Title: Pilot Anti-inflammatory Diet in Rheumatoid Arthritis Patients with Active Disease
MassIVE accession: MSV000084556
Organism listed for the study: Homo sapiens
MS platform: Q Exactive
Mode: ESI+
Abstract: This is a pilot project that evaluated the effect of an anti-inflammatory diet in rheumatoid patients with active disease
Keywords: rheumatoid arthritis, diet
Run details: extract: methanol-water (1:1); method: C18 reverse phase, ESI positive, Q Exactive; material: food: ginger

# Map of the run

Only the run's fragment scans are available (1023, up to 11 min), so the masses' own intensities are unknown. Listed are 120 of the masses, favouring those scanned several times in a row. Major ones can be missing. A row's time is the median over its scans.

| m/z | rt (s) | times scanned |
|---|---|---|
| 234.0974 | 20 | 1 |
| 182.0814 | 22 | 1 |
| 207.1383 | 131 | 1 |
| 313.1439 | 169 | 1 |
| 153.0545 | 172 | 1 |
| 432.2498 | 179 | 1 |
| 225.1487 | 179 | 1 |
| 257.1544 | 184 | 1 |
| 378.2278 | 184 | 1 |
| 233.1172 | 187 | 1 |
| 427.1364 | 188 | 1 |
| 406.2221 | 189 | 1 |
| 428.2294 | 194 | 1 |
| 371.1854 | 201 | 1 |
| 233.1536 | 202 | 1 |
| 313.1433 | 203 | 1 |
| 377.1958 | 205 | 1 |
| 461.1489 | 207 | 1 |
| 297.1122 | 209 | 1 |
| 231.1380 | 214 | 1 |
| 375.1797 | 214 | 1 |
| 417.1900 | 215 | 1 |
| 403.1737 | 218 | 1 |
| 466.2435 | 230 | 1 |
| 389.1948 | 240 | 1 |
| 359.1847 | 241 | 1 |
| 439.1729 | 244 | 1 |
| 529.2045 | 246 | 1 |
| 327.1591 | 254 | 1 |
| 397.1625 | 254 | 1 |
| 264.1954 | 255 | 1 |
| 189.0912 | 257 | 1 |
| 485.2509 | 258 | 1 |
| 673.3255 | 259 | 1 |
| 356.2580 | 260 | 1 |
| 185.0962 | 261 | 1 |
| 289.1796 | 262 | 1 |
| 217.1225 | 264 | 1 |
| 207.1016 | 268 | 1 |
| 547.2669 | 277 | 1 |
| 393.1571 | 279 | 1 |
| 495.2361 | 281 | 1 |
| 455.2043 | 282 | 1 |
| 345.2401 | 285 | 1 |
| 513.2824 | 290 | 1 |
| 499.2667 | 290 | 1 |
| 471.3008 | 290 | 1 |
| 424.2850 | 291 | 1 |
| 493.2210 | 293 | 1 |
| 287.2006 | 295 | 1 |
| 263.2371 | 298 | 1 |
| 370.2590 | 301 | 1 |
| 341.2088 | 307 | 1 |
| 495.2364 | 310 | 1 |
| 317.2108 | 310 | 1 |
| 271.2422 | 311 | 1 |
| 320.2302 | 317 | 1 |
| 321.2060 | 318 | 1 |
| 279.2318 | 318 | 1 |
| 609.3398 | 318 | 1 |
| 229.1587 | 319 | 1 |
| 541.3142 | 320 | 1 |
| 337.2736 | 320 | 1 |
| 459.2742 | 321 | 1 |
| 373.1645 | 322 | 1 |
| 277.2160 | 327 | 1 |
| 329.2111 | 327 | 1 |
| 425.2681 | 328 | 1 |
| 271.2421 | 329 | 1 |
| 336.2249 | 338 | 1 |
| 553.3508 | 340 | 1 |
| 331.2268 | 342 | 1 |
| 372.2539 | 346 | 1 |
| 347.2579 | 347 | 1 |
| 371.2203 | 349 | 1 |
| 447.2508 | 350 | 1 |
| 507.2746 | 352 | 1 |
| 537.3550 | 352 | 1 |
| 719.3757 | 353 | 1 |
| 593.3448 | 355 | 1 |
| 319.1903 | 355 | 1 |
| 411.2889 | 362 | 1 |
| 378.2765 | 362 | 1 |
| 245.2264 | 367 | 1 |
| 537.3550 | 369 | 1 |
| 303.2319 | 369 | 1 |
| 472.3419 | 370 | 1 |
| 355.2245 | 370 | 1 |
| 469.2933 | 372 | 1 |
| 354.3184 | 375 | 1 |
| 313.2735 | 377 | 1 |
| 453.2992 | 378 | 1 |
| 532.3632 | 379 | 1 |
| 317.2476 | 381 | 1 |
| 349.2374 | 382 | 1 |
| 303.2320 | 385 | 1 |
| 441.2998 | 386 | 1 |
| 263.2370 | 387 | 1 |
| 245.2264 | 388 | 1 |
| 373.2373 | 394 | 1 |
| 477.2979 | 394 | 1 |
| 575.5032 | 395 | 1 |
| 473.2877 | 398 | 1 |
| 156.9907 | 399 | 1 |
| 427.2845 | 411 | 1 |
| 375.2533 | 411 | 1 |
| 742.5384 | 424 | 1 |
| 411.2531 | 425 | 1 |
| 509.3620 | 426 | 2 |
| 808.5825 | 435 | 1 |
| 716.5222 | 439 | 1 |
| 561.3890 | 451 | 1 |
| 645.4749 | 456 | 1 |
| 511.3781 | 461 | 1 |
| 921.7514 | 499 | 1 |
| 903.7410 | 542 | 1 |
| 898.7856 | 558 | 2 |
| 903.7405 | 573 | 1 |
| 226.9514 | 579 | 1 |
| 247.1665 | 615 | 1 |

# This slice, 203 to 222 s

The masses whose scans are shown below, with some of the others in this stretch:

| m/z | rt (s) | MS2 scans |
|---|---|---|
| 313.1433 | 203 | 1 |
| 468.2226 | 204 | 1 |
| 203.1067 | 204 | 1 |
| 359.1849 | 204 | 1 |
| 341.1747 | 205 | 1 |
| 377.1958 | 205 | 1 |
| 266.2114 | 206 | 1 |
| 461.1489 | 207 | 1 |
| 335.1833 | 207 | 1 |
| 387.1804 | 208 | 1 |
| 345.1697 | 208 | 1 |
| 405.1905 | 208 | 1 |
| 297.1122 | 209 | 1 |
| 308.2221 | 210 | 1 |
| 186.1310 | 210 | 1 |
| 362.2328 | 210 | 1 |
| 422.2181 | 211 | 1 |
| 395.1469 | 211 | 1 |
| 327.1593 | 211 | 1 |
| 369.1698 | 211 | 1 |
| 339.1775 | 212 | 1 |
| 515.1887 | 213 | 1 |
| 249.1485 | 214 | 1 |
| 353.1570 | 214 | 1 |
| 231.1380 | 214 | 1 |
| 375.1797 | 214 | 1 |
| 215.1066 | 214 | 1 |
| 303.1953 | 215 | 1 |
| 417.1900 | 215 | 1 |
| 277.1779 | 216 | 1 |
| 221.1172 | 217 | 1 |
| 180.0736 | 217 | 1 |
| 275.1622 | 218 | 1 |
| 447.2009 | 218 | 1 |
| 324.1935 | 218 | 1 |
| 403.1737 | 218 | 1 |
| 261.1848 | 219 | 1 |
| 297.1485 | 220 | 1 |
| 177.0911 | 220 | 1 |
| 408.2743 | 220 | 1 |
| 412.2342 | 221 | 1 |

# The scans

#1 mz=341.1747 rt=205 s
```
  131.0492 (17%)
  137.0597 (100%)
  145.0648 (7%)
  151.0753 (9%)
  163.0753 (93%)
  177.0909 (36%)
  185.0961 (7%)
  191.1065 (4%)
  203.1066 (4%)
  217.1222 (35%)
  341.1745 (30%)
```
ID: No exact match. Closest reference: Secoisolariciresinol, COc1cc(CC(CO)C(CO)Cc2ccc(O)c(OC)c2)ccc1O ([M+H-2H2O]+ 327.1591), shifted by +14.0157 (+CH2). 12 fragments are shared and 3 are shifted. Ion formula C21H25O4+. The scaffold is a hypothesis.

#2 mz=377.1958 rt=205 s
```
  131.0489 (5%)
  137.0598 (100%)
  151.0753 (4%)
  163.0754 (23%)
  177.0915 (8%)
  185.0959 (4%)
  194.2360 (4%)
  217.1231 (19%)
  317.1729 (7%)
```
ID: Likely Octahydrocurcumin, COc1cc(CCC(O)CC(O)CCc2ccc(O)c(OC)c2)ccc1O (C21H28O6, [M+H]+). (p = 0.78). Class: Diarylheptanoids.
Chance of each structure for C21H28O6 [M+H]+: Octahydrocurcumin, COc1cc(CCC(O)CC(O)CCc2ccc(O)c(OC)c2)ccc1O: 0.78 | none of these: 0.22

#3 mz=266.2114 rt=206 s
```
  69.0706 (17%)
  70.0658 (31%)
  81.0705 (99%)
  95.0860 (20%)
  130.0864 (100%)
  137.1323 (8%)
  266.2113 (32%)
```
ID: Likely formula C16H27NO2 ([M+H]+, ion C16H28NO2+). (p = 0.91). Class: Carboxylic acids and derivatives.
Chance of each structure for C16H27NO2 [M+H]+: CC(C)=CCCC(C)=CCOC(=O)CN1CCCC1 (in silico): 0.08 | CC(C)=CCCC(C)=CCN1CCCCC1C(=O)O (in silico): 0.03 | none of these: 0.89

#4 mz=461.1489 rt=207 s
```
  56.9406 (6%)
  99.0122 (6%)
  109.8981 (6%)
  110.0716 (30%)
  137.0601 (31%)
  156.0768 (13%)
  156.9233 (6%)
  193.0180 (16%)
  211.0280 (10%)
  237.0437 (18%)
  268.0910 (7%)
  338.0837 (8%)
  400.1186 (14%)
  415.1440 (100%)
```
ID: Losses from the precursor: CH2O2 to 415.1440. Fragments with one fitting formula: 156.0768 C6H10N3O2+, 110.0716 C5H8N3+. Often a marker: 110.0716 (histidine immonium); isomers are possible. Formula: undetermined. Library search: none.

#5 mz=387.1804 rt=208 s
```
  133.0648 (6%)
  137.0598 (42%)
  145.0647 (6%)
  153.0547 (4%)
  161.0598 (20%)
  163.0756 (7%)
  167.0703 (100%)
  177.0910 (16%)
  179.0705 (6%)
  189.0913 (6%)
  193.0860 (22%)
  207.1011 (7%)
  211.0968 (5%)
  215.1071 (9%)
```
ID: Composition C22H27O6+; not identified further. (p = 1.00)

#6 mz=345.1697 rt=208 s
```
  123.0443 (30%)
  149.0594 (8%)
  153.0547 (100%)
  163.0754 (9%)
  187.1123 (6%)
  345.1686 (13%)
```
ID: Composition C20H25O5+; not identified further. (p = 1.00)

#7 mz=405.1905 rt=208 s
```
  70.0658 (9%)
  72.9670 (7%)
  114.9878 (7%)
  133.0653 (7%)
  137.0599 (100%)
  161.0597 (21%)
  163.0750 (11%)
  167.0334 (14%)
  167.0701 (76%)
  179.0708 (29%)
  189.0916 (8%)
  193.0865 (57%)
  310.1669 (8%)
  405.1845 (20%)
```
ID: Likely formula C22H28O7 ([M+H]+, ion C22H29O7+). (p = 0.97). Class: Diarylheptanoids.
Chance of each structure for C22H28O7 [M+H]+: COc1cc(CCC(=O)CC(O)CCc2cc(OC)c(O)c(OC)c2)ccc1O: 0.47 | none of these: 0.53

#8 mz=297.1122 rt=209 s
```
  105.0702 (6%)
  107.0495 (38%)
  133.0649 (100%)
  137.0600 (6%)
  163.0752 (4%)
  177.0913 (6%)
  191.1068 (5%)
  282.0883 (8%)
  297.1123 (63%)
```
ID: Composition C18H17O4+; not identified further. (p = 1.00)

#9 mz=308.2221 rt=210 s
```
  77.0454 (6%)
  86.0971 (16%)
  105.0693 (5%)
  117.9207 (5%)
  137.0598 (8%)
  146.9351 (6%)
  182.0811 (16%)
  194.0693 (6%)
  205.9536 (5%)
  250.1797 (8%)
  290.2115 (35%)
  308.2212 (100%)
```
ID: Composition C18H30NO3+; not identified further. (p = 0.98)

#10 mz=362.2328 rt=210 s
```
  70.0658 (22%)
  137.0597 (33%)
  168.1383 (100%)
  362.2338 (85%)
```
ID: Composition C21H32NO4+; not identified further. (p = 0.96)

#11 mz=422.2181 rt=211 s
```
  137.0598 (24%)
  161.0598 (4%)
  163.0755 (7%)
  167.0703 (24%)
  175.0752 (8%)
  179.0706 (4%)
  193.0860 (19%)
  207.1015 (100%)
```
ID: Appears at about the same time as scan 7, and the two masses fit one molecule, C22H28O7, as [M+H]+ there and [M+NH4]+ here. The ion is then C22H32NO7+.
Chance of each structure for C22H28O7 [M+NH4]+: COc1cc(CCC(O)CC(=O)CCc2cc(OC)c(O)c(OC)c2)ccc1O: 0.43 | none of these: 0.57

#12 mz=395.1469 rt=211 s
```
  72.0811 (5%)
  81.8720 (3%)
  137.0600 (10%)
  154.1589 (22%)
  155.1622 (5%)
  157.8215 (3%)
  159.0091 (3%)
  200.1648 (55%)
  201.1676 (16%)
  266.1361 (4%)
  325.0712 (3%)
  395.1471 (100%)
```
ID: Ion formula probably C21H24NaO6+. This ion alone may not settle the call.

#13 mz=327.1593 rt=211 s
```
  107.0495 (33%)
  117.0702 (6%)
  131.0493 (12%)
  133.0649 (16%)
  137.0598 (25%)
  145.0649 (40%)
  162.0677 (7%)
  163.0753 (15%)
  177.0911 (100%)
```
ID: Composition C20H23O4+; not identified further. (p = 1.00)

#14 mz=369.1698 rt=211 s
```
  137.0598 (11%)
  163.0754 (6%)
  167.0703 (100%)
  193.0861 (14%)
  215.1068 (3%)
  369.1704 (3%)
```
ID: Composition C22H25O5+; not identified further. (p = 0.97)

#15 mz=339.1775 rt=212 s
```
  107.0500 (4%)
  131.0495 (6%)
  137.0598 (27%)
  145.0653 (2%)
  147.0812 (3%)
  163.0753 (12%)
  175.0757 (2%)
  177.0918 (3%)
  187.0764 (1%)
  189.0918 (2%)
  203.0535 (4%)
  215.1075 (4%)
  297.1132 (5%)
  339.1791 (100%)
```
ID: Candidate ion formulas, none certain: C16H26F3O4+ 0.19. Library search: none.

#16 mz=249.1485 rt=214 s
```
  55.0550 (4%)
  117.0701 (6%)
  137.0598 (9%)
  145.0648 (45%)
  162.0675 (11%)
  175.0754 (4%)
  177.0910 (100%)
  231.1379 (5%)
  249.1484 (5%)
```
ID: Composition C15H21O3+; not identified further. (p = 1.00) Class: Phenols.

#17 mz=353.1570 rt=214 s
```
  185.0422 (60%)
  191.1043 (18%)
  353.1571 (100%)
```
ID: Likely formula C16H26O7 ([M+Na]+, ion C16H26NaO7+). (p = 0.98)

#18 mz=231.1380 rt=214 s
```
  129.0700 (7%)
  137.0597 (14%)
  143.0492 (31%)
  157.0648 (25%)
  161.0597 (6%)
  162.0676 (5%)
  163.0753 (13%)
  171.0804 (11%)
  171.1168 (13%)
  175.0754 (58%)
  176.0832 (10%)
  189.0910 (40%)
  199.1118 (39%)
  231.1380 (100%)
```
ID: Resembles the [M+H-2H2O]+ spectrum of 6-Gingerol (CCCCCC(O)CC(=O)CCc1ccc(O)c(OC)c1, m/z 259.1693); the precursor differs by -C2H4. 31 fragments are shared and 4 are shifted. That gives C15H19O2+. The formula is firmer than the structure.

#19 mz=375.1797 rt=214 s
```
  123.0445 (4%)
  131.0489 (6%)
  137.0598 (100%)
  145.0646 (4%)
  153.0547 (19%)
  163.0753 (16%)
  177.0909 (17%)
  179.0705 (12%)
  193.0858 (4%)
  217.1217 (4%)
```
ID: [M+H]+ of C21H26O6. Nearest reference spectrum Hexahydrocurcumin, COc1cc(CCC(=O)CC(O)CCc2ccc(O)c(OC)c2)ccc1O; the fit is partial, so an isomer is as likely.

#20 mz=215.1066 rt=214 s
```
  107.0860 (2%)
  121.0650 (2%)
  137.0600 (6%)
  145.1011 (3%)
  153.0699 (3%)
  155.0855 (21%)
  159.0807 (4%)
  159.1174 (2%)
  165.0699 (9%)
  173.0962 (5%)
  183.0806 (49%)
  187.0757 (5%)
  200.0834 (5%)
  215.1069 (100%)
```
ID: Composition C14H15O2+; not identified further. (p = 1.00)

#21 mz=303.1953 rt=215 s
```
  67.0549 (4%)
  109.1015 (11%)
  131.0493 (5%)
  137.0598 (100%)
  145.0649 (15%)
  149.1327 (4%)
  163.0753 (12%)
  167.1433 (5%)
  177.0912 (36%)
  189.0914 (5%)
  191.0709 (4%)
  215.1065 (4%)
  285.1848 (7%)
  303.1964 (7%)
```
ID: [M+H-H2O]+ of C19H28O4; best candidate, uncertain: 5-hydroxy-1-(4-hydroxy-3-methoxyphenyl)dodec-6-en-3-one, CCCCCC=CC(O)CC(=O)CCc1ccc(O)c(OC)c1. (p = 0.68).
Chance of each structure for C19H28O4 [M+H-H2O]+: 5-hydroxy-1-(4-hydroxy-3-methoxyphenyl)dodec-6-en-3-one, CCCCCC=CC(O)CC(=O)CCc1ccc(O)c(OC)c1: 0.68 | none of these: 0.32

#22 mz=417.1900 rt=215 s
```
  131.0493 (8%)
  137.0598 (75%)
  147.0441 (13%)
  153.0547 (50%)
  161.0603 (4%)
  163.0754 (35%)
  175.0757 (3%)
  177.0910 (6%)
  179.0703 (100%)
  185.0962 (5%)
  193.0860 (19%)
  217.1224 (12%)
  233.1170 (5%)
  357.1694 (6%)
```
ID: Composition C23H29O7+; not identified further. (p = 1.00) Class: Diarylheptanoids.

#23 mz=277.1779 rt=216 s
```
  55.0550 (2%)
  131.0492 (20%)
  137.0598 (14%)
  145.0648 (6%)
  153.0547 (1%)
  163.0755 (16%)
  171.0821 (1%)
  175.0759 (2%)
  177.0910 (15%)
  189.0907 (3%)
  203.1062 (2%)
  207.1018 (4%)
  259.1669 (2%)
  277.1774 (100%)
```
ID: Formula: undetermined. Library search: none.

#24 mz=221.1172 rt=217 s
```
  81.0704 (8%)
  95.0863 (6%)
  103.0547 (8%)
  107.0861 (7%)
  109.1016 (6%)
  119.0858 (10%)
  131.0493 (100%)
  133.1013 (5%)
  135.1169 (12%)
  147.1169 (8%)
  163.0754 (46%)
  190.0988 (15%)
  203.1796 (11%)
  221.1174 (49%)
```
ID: Composition C13H17O3+; not identified further. (p = 0.98)

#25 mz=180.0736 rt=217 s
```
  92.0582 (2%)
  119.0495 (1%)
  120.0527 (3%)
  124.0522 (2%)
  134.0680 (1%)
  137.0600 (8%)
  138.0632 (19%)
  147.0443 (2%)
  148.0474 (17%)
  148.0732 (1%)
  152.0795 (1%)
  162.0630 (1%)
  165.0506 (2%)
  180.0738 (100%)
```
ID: Losses from the precursor: CH4O to 148.0474, C2H2O to 138.0632, C2H4O2 to 120.0527. Formula: undetermined. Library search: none.

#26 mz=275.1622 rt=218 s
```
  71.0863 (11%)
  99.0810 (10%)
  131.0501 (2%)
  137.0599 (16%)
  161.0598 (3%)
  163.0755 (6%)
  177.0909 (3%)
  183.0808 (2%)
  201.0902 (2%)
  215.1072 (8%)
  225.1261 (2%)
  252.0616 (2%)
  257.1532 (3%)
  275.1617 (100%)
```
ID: Losses from the precursor: H2O to 257.1532. Fragments with one fitting formula: 99.0810 C6H11O+, 71.0863 C5H11+. Formula: undetermined. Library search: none.

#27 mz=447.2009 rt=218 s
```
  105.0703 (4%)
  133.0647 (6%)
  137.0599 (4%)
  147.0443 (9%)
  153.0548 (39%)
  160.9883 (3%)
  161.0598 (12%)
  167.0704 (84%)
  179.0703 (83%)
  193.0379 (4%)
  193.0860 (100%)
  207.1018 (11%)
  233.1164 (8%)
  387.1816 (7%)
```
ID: Composition C24H31O8+; not identified further. (p = 0.99) Class: Diarylheptanoids.

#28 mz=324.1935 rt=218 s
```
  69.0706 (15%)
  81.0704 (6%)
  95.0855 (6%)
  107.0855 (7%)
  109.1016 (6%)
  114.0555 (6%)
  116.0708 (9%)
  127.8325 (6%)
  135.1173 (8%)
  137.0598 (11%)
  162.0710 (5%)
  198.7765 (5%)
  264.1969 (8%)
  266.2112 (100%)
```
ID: Fragments with one fitting formula: 135.1173 C10H15+, 116.0708 C5H10NO2+, 107.0855 C8H11+, 95.0855 C7H11+, 69.0706 C5H9+. Formula: undetermined. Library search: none.

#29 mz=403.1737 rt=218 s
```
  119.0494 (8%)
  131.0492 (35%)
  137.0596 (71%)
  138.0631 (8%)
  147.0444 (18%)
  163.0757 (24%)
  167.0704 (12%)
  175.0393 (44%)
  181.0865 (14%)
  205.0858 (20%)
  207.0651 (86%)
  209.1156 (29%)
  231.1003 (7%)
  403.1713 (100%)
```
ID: Candidate ion formulas, none certain: C20H28NaO7+ 0.21. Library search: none. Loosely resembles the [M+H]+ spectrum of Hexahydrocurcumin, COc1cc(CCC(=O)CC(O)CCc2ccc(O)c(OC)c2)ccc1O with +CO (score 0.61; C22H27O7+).

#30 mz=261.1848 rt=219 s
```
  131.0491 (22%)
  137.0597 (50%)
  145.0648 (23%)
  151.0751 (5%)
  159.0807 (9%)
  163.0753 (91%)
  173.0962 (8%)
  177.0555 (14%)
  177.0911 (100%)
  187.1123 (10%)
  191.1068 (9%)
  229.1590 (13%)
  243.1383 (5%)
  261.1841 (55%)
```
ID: Losses from the precursor: CH4O to 229.1590. [M+H-H2O]+ of C17H26O3; a weak lead is Paradol, CCCCCCCC(=O)CCc1ccc(O)c(OC)c1 or something close to it. (p = 0.51).
Chance of each structure for C17H26O3 [M+H-H2O]+: Paradol, CCCCCCCC(=O)CCc1ccc(O)c(OC)c1: 0.37 | none of these: 0.63

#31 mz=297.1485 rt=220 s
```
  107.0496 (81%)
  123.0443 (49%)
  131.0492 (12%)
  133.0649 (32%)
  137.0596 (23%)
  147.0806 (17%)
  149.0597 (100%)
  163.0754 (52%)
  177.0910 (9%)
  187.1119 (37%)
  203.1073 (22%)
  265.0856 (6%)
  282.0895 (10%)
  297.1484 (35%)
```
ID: Composition C19H21O3+; not identified further. (p = 1.00)

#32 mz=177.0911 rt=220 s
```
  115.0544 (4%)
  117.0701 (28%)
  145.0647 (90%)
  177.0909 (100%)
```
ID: Composition C11H13O2+; not identified further. (p = 1.00)

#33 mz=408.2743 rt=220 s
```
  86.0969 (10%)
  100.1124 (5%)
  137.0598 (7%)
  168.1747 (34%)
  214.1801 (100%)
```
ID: Level 4: C23H38NO5+.

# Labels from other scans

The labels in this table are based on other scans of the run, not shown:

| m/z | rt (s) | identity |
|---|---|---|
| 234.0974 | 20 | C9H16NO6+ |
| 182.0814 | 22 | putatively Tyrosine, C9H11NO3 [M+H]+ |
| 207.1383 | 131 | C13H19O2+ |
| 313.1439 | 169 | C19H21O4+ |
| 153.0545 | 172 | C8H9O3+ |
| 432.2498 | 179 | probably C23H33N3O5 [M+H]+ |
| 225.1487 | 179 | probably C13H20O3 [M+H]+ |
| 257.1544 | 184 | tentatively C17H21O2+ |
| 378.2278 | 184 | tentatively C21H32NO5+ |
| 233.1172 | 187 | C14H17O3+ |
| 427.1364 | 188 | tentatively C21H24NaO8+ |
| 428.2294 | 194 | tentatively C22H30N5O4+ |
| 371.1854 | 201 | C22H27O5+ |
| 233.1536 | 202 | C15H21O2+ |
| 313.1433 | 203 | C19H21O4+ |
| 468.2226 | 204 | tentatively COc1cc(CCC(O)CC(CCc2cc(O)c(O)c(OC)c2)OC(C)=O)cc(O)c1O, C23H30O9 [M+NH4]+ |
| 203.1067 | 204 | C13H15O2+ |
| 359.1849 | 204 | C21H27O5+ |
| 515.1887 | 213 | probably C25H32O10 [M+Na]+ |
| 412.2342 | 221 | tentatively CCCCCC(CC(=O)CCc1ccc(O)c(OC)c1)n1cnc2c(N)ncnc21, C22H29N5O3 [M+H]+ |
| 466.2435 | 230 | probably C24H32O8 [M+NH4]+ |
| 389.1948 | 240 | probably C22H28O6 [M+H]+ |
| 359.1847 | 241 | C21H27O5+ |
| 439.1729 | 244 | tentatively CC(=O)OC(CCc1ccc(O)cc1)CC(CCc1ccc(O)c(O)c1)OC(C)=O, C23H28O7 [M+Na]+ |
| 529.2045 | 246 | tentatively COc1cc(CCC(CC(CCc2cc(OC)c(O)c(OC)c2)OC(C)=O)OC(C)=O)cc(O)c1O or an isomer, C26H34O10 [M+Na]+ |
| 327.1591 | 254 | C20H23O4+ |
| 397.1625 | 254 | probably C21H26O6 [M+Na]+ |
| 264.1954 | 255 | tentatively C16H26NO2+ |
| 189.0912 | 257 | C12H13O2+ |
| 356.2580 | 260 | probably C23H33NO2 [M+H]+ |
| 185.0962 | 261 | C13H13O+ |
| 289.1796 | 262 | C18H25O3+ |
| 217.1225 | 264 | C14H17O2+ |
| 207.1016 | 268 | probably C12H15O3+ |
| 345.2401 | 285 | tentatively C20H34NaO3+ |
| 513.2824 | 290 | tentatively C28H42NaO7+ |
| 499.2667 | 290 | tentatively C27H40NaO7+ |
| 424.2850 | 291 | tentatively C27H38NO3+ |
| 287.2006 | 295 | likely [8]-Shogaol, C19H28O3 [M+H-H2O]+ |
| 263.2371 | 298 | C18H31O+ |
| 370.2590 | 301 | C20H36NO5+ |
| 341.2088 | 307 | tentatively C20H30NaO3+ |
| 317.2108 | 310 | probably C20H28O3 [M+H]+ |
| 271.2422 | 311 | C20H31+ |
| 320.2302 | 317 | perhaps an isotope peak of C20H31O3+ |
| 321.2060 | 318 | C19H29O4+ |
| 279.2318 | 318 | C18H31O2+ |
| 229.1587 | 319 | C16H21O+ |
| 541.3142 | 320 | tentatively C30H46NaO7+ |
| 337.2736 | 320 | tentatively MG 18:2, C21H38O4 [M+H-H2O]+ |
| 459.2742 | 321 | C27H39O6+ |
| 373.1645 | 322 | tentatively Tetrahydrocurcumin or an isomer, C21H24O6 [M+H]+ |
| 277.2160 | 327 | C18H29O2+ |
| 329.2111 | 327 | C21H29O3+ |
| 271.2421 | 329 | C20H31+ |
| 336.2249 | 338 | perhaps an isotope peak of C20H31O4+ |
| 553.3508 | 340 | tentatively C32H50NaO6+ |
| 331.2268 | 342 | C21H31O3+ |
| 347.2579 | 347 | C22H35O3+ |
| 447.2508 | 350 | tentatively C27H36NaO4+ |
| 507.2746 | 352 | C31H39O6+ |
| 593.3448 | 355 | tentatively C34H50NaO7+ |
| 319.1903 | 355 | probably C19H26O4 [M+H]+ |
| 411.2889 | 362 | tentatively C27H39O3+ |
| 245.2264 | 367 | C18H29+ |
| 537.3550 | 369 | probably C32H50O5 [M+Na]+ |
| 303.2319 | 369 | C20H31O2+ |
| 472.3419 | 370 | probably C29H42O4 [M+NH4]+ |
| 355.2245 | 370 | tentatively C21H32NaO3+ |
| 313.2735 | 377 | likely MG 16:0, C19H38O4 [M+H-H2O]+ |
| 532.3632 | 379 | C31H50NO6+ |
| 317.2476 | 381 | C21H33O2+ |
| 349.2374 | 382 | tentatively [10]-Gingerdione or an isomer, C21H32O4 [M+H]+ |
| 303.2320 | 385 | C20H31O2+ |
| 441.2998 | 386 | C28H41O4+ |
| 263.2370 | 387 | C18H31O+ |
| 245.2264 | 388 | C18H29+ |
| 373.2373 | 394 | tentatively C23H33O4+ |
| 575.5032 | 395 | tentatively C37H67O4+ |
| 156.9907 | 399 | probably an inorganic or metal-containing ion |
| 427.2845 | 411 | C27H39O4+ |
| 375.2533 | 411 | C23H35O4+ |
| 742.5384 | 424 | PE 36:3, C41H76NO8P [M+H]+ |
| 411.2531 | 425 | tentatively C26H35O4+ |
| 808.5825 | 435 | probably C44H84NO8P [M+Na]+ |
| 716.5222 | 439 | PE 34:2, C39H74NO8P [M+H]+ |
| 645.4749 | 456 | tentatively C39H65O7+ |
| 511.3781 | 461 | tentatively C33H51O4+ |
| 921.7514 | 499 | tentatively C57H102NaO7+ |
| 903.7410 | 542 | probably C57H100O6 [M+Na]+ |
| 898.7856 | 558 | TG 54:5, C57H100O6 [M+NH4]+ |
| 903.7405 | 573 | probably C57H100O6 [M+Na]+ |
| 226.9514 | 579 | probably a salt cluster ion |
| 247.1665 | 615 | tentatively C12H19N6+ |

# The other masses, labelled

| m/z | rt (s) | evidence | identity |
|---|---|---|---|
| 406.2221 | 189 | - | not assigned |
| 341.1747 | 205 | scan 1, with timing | probably [M+H-2H2O]+ of the molecule that gives 377.1958 (likely Octahydrocurcumin) |
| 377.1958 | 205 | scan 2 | likely Octahydrocurcumin, C21H28O6 [M+H]+ |
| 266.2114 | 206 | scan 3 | probably C16H27NO2 [M+H]+ |
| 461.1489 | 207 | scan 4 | not assigned |
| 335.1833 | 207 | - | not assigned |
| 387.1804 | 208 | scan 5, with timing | probably [M+H-H2O]+ of the molecule that gives 405.1905 (C22H28O7) |
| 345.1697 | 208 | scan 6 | C20H25O5+ |
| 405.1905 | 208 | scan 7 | probably C22H28O7 [M+H]+ |
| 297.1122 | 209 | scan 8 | C18H17O4+ |
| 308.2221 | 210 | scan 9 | C18H30NO3+ |
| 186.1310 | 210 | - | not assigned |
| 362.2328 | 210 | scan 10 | C21H32NO4+ |
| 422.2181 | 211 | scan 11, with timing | probably [M+NH4]+ of the molecule that gives 405.1905 (C22H28O7) |
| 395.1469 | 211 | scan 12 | tentatively C21H24NaO6+ |
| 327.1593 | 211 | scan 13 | C20H23O4+ |
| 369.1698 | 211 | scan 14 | C22H25O5+ |
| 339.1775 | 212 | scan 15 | not assigned |
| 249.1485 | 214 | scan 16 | C15H21O3+ |
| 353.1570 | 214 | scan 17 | probably C16H26O7 [M+Na]+ |
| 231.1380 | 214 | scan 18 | C15H19O2+ |
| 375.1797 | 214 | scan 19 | tentatively Hexahydrocurcumin or an isomer, C21H26O6 [M+H]+ |
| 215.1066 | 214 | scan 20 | C14H15O2+ |
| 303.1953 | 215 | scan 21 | tentatively 5-hydroxy-1-(4-hydroxy-3-methoxyphenyl)dodec-6-en-3-one, C19H28O4 [M+H-H2O]+ |
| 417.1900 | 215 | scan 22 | C23H29O7+ |
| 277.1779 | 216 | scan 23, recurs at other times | not assigned (perhaps background, or a peak's tail) |
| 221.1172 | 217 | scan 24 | C13H17O3+ |
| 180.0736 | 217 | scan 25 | not assigned |
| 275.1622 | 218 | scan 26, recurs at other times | not assigned (perhaps background, or a peak's tail) |
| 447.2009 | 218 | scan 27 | C24H31O8+ |
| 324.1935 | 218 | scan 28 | not assigned |
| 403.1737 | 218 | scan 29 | not assigned |
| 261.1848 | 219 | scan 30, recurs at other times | tentatively Paradol or an isomer, C17H26O3 [M+H-H2O]+ (perhaps background, or a peak's tail) |
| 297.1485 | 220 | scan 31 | C19H21O3+ |
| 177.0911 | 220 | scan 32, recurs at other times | C11H13O2+ (perhaps background, or a peak's tail) |
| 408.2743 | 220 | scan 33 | C23H38NO5+ |
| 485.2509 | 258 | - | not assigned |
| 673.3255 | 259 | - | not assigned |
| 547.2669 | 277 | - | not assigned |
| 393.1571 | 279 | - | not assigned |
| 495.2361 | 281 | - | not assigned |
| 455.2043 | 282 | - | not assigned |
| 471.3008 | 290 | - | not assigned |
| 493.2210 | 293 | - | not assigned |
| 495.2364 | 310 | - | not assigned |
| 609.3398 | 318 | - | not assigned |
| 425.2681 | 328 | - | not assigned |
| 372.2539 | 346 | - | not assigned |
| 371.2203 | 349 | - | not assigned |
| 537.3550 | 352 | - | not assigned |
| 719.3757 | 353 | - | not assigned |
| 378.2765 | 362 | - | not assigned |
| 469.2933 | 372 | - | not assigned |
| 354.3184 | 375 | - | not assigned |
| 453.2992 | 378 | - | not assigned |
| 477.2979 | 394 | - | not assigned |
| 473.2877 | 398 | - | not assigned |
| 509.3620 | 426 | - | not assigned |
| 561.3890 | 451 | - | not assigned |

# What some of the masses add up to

- At 205 s, 2 masses probably come from one molecule, likely Octahydrocurcumin (C21H28O6): 377.1958 [M+H]+ and 341.1747 [M+H-2H2O]+.
- At 208 s, 3 masses probably come from one molecule, C22H28O7: 405.1905 [M+H]+, 422.2181 [M+NH4]+ and 387.1804 [M+H-H2O]+.